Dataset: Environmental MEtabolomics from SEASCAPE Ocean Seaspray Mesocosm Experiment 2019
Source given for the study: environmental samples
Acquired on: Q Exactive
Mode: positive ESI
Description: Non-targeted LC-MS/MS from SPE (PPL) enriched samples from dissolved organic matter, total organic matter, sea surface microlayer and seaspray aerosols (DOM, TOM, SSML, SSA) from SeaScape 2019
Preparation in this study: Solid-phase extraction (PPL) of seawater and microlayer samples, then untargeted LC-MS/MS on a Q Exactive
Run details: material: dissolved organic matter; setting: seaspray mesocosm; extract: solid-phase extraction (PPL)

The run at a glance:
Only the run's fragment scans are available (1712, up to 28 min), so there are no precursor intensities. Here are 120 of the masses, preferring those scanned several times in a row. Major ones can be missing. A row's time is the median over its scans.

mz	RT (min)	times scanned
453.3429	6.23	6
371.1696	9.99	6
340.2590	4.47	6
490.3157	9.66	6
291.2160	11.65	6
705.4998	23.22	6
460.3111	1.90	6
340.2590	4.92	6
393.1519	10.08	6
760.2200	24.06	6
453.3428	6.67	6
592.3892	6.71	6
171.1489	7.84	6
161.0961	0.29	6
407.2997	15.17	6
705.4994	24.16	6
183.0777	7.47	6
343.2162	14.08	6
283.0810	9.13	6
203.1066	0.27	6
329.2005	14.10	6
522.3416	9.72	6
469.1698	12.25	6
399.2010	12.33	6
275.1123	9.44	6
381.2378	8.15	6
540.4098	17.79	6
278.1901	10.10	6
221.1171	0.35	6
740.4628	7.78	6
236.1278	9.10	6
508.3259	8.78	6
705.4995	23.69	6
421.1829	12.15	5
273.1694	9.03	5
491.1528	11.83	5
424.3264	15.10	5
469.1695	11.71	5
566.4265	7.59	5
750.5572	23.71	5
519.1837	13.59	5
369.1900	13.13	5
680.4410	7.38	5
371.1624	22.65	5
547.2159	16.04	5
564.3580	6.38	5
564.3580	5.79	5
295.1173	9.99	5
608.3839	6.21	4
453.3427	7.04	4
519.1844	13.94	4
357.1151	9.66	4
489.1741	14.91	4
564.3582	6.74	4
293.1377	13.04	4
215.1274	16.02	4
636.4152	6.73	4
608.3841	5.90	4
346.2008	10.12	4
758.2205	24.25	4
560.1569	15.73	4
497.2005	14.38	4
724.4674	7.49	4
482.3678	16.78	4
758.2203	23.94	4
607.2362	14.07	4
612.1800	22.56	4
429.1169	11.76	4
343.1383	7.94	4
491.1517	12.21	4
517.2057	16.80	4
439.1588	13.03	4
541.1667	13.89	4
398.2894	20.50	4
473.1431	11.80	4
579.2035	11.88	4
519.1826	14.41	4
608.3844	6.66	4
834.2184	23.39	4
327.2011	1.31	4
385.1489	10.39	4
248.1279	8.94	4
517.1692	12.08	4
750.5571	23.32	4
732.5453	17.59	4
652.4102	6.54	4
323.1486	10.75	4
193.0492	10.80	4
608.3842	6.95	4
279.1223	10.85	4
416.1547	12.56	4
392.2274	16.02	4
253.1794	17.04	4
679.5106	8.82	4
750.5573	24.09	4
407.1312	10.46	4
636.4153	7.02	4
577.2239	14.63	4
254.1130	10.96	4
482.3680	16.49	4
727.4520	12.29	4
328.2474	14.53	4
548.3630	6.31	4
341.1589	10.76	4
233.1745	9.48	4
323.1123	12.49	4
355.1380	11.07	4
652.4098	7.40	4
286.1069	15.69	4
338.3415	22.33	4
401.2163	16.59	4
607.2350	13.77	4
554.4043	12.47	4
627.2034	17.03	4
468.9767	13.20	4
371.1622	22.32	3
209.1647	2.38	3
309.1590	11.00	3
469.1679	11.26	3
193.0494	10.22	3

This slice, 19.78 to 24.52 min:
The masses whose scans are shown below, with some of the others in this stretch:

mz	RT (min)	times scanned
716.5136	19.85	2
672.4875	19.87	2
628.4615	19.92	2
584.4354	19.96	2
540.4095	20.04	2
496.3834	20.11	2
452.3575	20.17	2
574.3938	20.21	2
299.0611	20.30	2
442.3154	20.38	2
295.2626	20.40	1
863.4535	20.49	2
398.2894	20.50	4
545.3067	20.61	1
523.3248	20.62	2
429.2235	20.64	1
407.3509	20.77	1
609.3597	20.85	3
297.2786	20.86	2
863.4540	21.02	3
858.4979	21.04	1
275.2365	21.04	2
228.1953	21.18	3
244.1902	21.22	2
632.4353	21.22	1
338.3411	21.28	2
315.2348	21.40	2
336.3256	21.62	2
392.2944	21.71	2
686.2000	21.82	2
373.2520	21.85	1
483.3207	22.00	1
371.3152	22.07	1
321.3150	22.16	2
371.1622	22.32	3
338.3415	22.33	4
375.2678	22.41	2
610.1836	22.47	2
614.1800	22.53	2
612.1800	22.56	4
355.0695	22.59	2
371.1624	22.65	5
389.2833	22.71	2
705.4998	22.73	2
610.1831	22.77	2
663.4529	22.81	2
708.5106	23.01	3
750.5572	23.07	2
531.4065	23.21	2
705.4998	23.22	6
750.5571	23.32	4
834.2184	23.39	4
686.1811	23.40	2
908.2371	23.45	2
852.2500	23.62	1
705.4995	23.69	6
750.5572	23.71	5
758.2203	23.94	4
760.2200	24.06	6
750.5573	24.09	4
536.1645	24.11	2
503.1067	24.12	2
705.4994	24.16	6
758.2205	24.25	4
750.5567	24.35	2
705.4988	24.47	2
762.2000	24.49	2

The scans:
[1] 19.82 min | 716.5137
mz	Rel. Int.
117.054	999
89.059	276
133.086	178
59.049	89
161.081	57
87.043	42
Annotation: Tentatively CCCCCCCCCCCCOCCOCCOCCOCCOCCOCCOCCOCCOCCOCCOCC(=O)OC or a related isomer (C35H70O13, [M+NH4]+). (p = 0.64). Likely class: Carboxylic acids and derivatives.
Annotated peaks:
161.081 = C7H13O4+
133.086 = C6H13O3+
117.054 = C5H9O3+
89.059 = C4H9O2+
87.043 = C4H7O2+
59.049 = C3H7O+

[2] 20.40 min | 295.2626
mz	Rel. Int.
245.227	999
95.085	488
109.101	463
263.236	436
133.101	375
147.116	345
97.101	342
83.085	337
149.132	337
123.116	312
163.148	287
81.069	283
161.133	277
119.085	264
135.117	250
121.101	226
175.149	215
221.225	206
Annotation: Composition C19H35O2+; not identified further. (p = 1.00).
Annotated peaks:
263.236 = C18H31O+ (CH4O lost)
245.227 = C18H29+
221.225 = C16H29+ (C3H6O2 lost)
163.148 = C12H19+
161.133 = C12H17+
149.132 = C11H17+
147.116 = C11H15+
135.117 = C10H15+
133.101 = C10H13+
123.116 = C9H15+
121.101 = C9H13+
119.085 = C9H11+
109.101 = C8H13+
97.101 = C7H13+
95.085 = C7H11+
83.085 = C6H11+
81.069 = C6H9+

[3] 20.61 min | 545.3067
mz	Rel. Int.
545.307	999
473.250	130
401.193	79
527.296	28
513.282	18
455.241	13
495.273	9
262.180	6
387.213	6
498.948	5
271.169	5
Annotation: C29H46NaO8+; most likely C29H46O8 as [M+Na]+. No structure assigned. (p = 0.98).
Annotated peaks:
545.307 = C29H46NaO8+ precursor
527.296 = C29H44NaO7+ (H2O lost)
513.282 = C28H42NaO7+ (CH4O lost)
473.250 = C25H38NaO7+ (C4H8O lost)
401.193 = C21H30NaO6+
387.213 = C21H32NaO5+
271.169 = C18H23O2+

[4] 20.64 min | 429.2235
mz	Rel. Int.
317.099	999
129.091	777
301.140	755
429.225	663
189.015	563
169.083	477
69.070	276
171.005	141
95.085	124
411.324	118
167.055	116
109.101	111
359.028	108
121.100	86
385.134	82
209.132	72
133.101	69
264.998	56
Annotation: C23H34NaO6+; most likely C23H34O6 as [M+Na]+. No structure assigned. (p = 0.96).
Annotated peaks:
429.225 = C23H34NaO6+ precursor
317.099 = C15H18NaO6+
301.140 = C16H22NaO4+
209.132 = C16H17+
189.015 = C8H6NaO4+
169.083 = C7H14NaO3+
167.055 = C5H11O6+
133.101 = C10H13+
129.091 = C7H13O2+
121.100 = C9H13+
109.101 = C8H13+
95.085 = C7H11+
69.070 = C5H9+

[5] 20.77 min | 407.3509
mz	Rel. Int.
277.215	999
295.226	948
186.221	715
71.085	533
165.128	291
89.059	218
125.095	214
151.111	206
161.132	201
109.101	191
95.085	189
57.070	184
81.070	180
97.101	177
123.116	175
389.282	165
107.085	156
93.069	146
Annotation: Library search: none. Formula: undetermined. Small ions: 161.132 C12H17+, 151.111 C10H15O+, 123.116 C9H15+, 109.101 C8H13+, 107.085 C8H11+, 97.101 C7H13+, 95.085 C7H11+, 93.069 C7H9+, 89.059 C4H9O2+, 81.070 C6H9+, 71.085 C5H11+, 57.070 C4H9+.

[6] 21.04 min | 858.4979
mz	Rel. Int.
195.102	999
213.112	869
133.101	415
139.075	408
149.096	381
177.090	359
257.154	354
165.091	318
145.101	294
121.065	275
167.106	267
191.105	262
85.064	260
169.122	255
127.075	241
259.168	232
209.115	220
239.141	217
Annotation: C47H72NO13+; most likely C47H68O13 as [M+NH4]+. No structure assigned. (p = 0.97).
Annotated peaks:
259.168 = C17H23O2+
257.154 = C17H21O2+
213.112 = C11H17O4+
195.102 = C11H15O3+
191.105 = C12H15O2+
177.090 = C11H13O2+
169.122 = C10H17O2+
167.106 = C10H15O2+
165.091 = C10H13O2+
149.096 = C10H13O+
145.101 = C11H13+
139.075 = C8H11O2+
133.101 = C10H13+
127.075 = C7H11O2+
121.065 = C8H9O+
85.064 = C5H9O+

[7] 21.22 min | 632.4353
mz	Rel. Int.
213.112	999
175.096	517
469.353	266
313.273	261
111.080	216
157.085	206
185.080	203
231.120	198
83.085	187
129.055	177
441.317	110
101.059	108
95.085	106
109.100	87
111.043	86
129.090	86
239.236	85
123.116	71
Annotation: Composition C33H62NO10+; not identified further. (p = 0.99). Likely class: Glycerolipids.
Annotated peaks:
469.353 = C30H47NO3+•
313.273 = C19H37O3+
239.236 = C16H31O+
213.112 = C11H17O4+
185.080 = C9H13O4+
175.096 = C8H15O4+
157.085 = C8H13O3+
129.090 = C7H13O2+
129.055 = C6H9O3+
123.116 = C9H15+
111.080 = C7H11O+
111.043 = C6H7O2+
109.100 = C8H13+
101.059 = C5H9O2+
95.085 = C7H11+
83.085 = C6H11+

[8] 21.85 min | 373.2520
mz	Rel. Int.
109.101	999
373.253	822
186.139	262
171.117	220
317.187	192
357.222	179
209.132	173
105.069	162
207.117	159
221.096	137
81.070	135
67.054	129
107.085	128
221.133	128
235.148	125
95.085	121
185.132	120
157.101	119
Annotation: Precursor ion composition C27H33O+; no structure assigned.
Annotated peaks:
373.253 = C27H33O+ precursor
235.148 = C18H19+
221.133 = C17H17+
221.096 = C16H13O+
209.132 = C16H17+
207.117 = C16H15+
186.139 = C14H18+•
185.132 = C14H17+
171.117 = C13H15+
157.101 = C12H13+
109.101 = C8H13+
107.085 = C8H11+
105.069 = C8H9+
95.085 = C7H11+
81.070 = C6H9+
67.054 = C5H7+

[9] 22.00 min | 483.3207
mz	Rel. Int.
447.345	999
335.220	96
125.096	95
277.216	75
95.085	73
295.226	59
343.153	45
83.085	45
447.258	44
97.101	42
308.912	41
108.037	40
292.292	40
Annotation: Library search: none. Formula: undetermined. Losses from the precursor: HCl to 447.345. Small ions: 125.096 C8H13O+, 95.085 C7H11+.

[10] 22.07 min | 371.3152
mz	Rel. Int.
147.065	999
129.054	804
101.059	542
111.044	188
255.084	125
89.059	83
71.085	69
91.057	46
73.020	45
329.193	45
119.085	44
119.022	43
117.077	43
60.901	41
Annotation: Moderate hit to Di(2-ethylhexyl) adipate, CCCCC(CC)COC(=O)CCCCC(=O)OCC(CC)CCCC; C22H42O4 as [M+H]+. The formula is firmer than the structure.
Annotated peaks:
147.065 = C6H11O4+
129.054 = C6H9O3+
111.044 = C6H7O2+
101.059 = C5H9O2+
71.085 = C5H11+

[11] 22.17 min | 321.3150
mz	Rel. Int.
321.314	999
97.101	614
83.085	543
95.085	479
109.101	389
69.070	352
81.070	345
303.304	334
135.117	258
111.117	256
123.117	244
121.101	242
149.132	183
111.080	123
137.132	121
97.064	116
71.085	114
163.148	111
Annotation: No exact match. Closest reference: FA 16:1 ([M+H-H2O]+ 237.2213), shifted by +84.0939 (+C6H12). That gives C22H41O+. Likely change: C6H12 more (longer chain).
Annotated peaks:
321.314 = C22H41O+ precursor
303.304 = C22H39+ (H2O lost)
163.148 = C12H19+
149.132 = C11H17+
137.132 = C10H17+
135.117 = C10H15+
123.117 = C9H15+
121.101 = C9H13+
111.117 = C8H15+
111.080 = C7H11O+
109.101 = C8H13+
97.101 = C7H13+
97.064 = C6H9O+
95.085 = C7H11+
83.085 = C6H11+
81.070 = C6H9+
71.085 = C5H11+
69.070 = C5H9+

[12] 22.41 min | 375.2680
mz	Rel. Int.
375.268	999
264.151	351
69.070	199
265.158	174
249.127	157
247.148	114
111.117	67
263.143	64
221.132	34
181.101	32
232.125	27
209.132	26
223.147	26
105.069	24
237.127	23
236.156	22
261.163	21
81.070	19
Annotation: Ion formula probably C27H35O+. (p = 0.58).
Annotated peaks:
375.268 = C27H35O+ precursor
265.158 = C19H21O+
264.151 = C19H20O+•
263.143 = C19H19O+
261.163 = C20H21+
249.127 = C18H17O+
247.148 = C19H19+
237.127 = C17H17O+
223.147 = C17H19+
221.132 = C17H17+
209.132 = C16H17+
181.101 = C14H13+
111.117 = C8H15+
105.069 = C8H9+
81.070 = C6H9+
69.070 = C5H9+

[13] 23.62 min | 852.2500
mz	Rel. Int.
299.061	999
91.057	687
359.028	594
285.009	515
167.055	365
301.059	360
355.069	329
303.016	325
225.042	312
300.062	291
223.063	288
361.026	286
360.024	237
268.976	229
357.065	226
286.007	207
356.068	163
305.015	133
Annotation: Likely siloxane background ion. (p = 0.95)

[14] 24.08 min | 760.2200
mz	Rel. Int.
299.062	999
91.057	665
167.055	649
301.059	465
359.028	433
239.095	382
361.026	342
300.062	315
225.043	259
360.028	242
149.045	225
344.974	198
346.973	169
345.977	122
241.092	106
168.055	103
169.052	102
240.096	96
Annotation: Likely siloxane background ion. (p = 0.95)

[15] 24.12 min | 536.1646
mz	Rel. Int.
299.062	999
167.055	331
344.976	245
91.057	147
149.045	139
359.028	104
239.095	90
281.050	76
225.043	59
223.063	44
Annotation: Likely siloxane background ion. (p = 0.95)

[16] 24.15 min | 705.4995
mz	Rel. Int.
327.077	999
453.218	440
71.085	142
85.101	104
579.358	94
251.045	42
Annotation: Ion formula probably C45H70O4P+. (p = 0.67).
Candidates for C45H69O4P [M+H]+, with the chance of each:
tris(2-nonylphenyl) phosphate, CCCCCCCCCc1ccccc1OP(=O)(Oc1ccccc1CCCCCCCCC)Oc1ccccc1CCCCCCCCC: 9%
tris[2-(7-methyloctyl)phenyl] phosphate, CC(C)CCCCCCc1ccccc1OP(=O)(Oc1ccccc1CCCCCCC(C)C)Oc1ccccc1CCCCCCC(C)C: 7%
tris(4-nonylphenyl) phosphate, CCCCCCCCCc1ccc(OP(=O)(Oc2ccc(CCCCCCCCC)cc2)Oc2ccc(CCCCCCCCC)cc2)cc1: 7%
CCCCCCC(C)(C)c1ccc(OP(=O)(Oc2ccc(C(C)(C)CCCCCC)cc2)Oc2ccc(C(C)(C)CCCCCC)cc2)cc1 (in silico): 4%
none of these: 73%
Annotated peaks:
579.358 = C36H52O4P+
453.218 = C27H34O4P+
327.077 = C18H16O4P+
85.101 = C6H13+
71.085 = C5H11+

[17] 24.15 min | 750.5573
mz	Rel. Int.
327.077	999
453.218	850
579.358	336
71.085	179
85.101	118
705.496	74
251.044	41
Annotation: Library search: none. Formula: undetermined. Small ions: 85.101 C6H13+, 71.085 C5H11+.

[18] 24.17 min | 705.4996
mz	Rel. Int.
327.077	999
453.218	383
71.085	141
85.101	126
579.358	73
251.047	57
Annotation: Ion formula probably C45H70O4P+. (p = 0.67).
Candidates for C45H69O4P [M+H]+, with the chance of each:
tris(2-nonylphenyl) phosphate, CCCCCCCCCc1ccccc1OP(=O)(Oc1ccccc1CCCCCCCCC)Oc1ccccc1CCCCCCCCC: 9%
tris[2-(7-methyloctyl)phenyl] phosphate, CC(C)CCCCCCc1ccccc1OP(=O)(Oc1ccccc1CCCCCCC(C)C)Oc1ccccc1CCCCCCC(C)C: 7%
tris(4-nonylphenyl) phosphate, CCCCCCCCCc1ccc(OP(=O)(Oc2ccc(CCCCCCCCC)cc2)Oc2ccc(CCCCCCCCC)cc2)cc1: 7%
CCCCCCC(C)(C)c1ccc(OP(=O)(Oc2ccc(C(C)(C)CCCCCC)cc2)Oc2ccc(C(C)(C)CCCCCC)cc2)cc1 (in silico): 4%
none of these: 73%
Annotated peaks:
579.358 = C36H52O4P+
453.218 = C27H34O4P+
327.077 = C18H16O4P+
251.047 = C12H12O4P+
85.101 = C6H13+
71.085 = C5H11+

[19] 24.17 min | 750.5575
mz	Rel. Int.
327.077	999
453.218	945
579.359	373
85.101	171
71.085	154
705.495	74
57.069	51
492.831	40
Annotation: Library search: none. Candidate ion formulas, none certain: C47H77NO4P+, score 0.25. Small ions: 85.101 C6H13+, 71.085 C5H11+, 57.069 C4H9+.

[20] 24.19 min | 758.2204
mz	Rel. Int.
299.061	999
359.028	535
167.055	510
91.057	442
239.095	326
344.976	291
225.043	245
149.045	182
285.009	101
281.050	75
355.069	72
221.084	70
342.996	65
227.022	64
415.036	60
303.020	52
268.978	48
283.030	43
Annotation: Likely siloxane background ion. (p = 0.95)

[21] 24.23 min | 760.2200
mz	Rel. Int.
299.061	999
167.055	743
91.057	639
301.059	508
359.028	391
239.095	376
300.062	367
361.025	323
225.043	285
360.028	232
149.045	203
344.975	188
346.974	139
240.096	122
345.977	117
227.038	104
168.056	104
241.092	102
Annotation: Likely siloxane background ion. (p = 0.95)

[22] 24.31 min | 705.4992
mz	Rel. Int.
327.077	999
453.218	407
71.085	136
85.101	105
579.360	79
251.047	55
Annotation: Ion formula probably C45H70O4P+. (p = 0.67).
Candidates for C45H69O4P [M+H]+, with the chance of each:
tris(2-nonylphenyl) phosphate, CCCCCCCCCc1ccccc1OP(=O)(Oc1ccccc1CCCCCCCCC)Oc1ccccc1CCCCCCCCC: 9%
tris[2-(7-methyloctyl)phenyl] phosphate, CC(C)CCCCCCc1ccccc1OP(=O)(Oc1ccccc1CCCCCCC(C)C)Oc1ccccc1CCCCCCC(C)C: 7%
tris(4-nonylphenyl) phosphate, CCCCCCCCCc1ccc(OP(=O)(Oc2ccc(CCCCCCCCC)cc2)Oc2ccc(CCCCCCCCC)cc2)cc1: 7%
CCCCCCC(C)(C)c1ccc(OP(=O)(Oc2ccc(C(C)(C)CCCCCC)cc2)Oc2ccc(C(C)(C)CCCCCC)cc2)cc1 (in silico): 4%
none of these: 73%
Annotated peaks:
579.360 = C36H52O4P+
453.218 = C27H34O4P+
327.077 = C18H16O4P+
251.047 = C12H12O4P+
85.101 = C6H13+
71.085 = C5H11+

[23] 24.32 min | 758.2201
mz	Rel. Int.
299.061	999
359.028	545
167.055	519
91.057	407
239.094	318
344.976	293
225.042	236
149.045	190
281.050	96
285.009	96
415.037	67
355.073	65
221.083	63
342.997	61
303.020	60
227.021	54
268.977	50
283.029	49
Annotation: Likely siloxane background ion. (p = 0.95)

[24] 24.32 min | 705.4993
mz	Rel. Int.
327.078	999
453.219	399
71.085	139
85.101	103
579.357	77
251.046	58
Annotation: Ion formula probably C45H70O4P+. (p = 0.67).
Candidates for C45H69O4P [M+H]+, with the chance of each:
tris(2-nonylphenyl) phosphate, CCCCCCCCCc1ccccc1OP(=O)(Oc1ccccc1CCCCCCCCC)Oc1ccccc1CCCCCCCCC: 9%
tris[2-(7-methyloctyl)phenyl] phosphate, CC(C)CCCCCCc1ccccc1OP(=O)(Oc1ccccc1CCCCCCC(C)C)Oc1ccccc1CCCCCCC(C)C: 7%
tris(4-nonylphenyl) phosphate, CCCCCCCCCc1ccc(OP(=O)(Oc2ccc(CCCCCCCCC)cc2)Oc2ccc(CCCCCCCCC)cc2)cc1: 7%
CCCCCCC(C)(C)c1ccc(OP(=O)(Oc2ccc(C(C)(C)CCCCCC)cc2)Oc2ccc(C(C)(C)CCCCCC)cc2)cc1 (in silico): 4%
none of these: 73%
Annotated peaks:
579.357 = C36H52O4P+
453.219 = C27H34O4P+
327.078 = C18H16O4P+
251.046 = C12H12O4P+
85.101 = C6H13+
71.085 = C5H11+

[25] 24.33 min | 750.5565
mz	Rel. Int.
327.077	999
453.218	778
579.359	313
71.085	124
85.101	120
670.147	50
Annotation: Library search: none. Formula: undetermined. Small ions: 85.101 C6H13+, 71.085 C5H11+.

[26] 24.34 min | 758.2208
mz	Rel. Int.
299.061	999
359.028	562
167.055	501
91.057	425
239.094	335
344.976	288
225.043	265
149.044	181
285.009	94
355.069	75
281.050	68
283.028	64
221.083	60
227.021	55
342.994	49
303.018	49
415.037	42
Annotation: Likely siloxane background ion. (p = 0.95)

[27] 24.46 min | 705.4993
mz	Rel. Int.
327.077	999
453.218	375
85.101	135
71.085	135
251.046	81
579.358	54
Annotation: Ion formula probably C45H70O4P+. (p = 0.67).
Candidates for C45H69O4P [M+H]+, with the chance of each:
tris(2-nonylphenyl) phosphate, CCCCCCCCCc1ccccc1OP(=O)(Oc1ccccc1CCCCCCCCC)Oc1ccccc1CCCCCCCCC: 9%
tris[2-(7-methyloctyl)phenyl] phosphate, CC(C)CCCCCCc1ccccc1OP(=O)(Oc1ccccc1CCCCCCC(C)C)Oc1ccccc1CCCCCCC(C)C: 7%
tris(4-nonylphenyl) phosphate, CCCCCCCCCc1ccc(OP(=O)(Oc2ccc(CCCCCCCCC)cc2)Oc2ccc(CCCCCCCCC)cc2)cc1: 7%
CCCCCCC(C)(C)c1ccc(OP(=O)(Oc2ccc(C(C)(C)CCCCCC)cc2)Oc2ccc(C(C)(C)CCCCCC)cc2)cc1 (in silico): 4%
none of these: 73%
Annotated peaks:
579.358 = C36H52O4P+
453.218 = C27H34O4P+
327.077 = C18H16O4P+
251.046 = C12H12O4P+
85.101 = C6H13+
71.085 = C5H11+

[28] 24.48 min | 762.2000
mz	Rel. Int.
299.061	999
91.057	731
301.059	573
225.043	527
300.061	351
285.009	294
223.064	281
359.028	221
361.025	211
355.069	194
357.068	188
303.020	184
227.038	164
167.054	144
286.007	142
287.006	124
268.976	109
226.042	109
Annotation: Likely siloxane background ion. A better scan would help confirm this. (p = 0.93)

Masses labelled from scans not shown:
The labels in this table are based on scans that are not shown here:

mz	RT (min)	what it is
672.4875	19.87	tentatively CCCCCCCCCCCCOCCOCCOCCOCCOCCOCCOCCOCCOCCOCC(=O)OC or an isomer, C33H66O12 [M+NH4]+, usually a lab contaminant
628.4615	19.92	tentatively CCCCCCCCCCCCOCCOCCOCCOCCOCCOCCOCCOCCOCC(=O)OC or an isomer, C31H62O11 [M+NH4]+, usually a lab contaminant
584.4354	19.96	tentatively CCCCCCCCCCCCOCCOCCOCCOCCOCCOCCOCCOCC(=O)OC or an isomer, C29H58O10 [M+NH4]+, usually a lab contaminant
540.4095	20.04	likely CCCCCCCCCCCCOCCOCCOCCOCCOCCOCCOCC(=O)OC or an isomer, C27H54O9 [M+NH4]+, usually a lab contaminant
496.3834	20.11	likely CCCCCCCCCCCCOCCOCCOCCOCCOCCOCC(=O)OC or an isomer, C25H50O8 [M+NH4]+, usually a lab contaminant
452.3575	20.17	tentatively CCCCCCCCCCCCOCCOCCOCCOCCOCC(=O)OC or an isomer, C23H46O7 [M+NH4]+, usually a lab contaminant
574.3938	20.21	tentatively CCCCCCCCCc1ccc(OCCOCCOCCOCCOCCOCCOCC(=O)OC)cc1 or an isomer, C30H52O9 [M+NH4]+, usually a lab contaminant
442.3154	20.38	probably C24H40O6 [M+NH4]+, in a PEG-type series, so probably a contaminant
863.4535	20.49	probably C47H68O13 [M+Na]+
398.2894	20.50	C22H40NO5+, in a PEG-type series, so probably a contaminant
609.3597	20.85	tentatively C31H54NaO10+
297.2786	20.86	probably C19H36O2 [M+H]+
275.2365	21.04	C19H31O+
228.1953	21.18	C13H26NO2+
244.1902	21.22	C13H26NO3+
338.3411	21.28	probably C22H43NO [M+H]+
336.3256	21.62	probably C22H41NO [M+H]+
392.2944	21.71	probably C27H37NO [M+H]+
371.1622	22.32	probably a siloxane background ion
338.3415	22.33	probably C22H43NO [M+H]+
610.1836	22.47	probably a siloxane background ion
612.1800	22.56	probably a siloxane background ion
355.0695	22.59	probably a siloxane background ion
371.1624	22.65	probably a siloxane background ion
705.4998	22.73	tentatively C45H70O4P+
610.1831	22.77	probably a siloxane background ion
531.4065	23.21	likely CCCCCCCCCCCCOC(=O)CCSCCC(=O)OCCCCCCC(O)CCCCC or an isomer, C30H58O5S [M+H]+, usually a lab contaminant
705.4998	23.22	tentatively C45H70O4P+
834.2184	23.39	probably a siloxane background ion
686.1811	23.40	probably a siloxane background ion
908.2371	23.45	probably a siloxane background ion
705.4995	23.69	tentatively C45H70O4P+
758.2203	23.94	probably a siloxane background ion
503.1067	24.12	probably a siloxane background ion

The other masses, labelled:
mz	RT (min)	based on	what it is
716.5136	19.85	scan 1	tentatively CCCCCCCCCCCCOCCOCCOCCOCCOCCOCCOCCOCCOCCOCCOCC(=O)OC or an isomer, C35H70O13 [M+NH4]+, usually a lab contaminant
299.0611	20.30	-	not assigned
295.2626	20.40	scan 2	C19H35O2+
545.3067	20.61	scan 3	probably C29H46O8 [M+Na]+
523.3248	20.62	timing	probably [M+H]+ of the molecule that gives 545.3067 (C29H46O8)
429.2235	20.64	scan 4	probably C23H34O6 [M+Na]+
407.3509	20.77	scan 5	not assigned
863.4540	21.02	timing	probably [M+Na]+ of the molecule that gives 858.4979 (C47H68O13)
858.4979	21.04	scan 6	probably C47H68O13 [M+NH4]+
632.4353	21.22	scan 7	C33H62NO10+
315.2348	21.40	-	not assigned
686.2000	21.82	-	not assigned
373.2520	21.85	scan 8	C27H33O+
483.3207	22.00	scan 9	not assigned
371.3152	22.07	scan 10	tentatively Di(2-ethylhexyl) adipate or an isomer, C22H42O4 [M+H]+, usually a lab contaminant
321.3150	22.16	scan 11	C22H41O+
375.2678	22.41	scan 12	tentatively C27H35O+
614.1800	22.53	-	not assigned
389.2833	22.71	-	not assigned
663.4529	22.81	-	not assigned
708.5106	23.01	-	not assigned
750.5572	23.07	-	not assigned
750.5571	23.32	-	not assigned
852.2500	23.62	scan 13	probably a siloxane background ion
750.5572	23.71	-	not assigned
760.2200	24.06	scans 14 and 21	probably a siloxane background ion
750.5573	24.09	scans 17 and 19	not assigned
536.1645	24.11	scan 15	probably a siloxane background ion
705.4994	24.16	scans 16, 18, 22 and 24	tentatively C45H70O4P+
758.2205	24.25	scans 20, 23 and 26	probably a siloxane background ion
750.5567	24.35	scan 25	not assigned
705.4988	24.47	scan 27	tentatively C45H70O4P+
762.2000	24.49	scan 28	probably a siloxane background ion

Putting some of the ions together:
- At 20.61 min, 2 masses probably come from one molecule, C29H46O8: 545.3067 [M+Na]+ and 523.3248 [M+H]+.
- At 21.04 min, 2 masses probably come from one molecule, C47H68O13: 858.4979 [M+NH4]+ and 863.4540 [M+Na]+.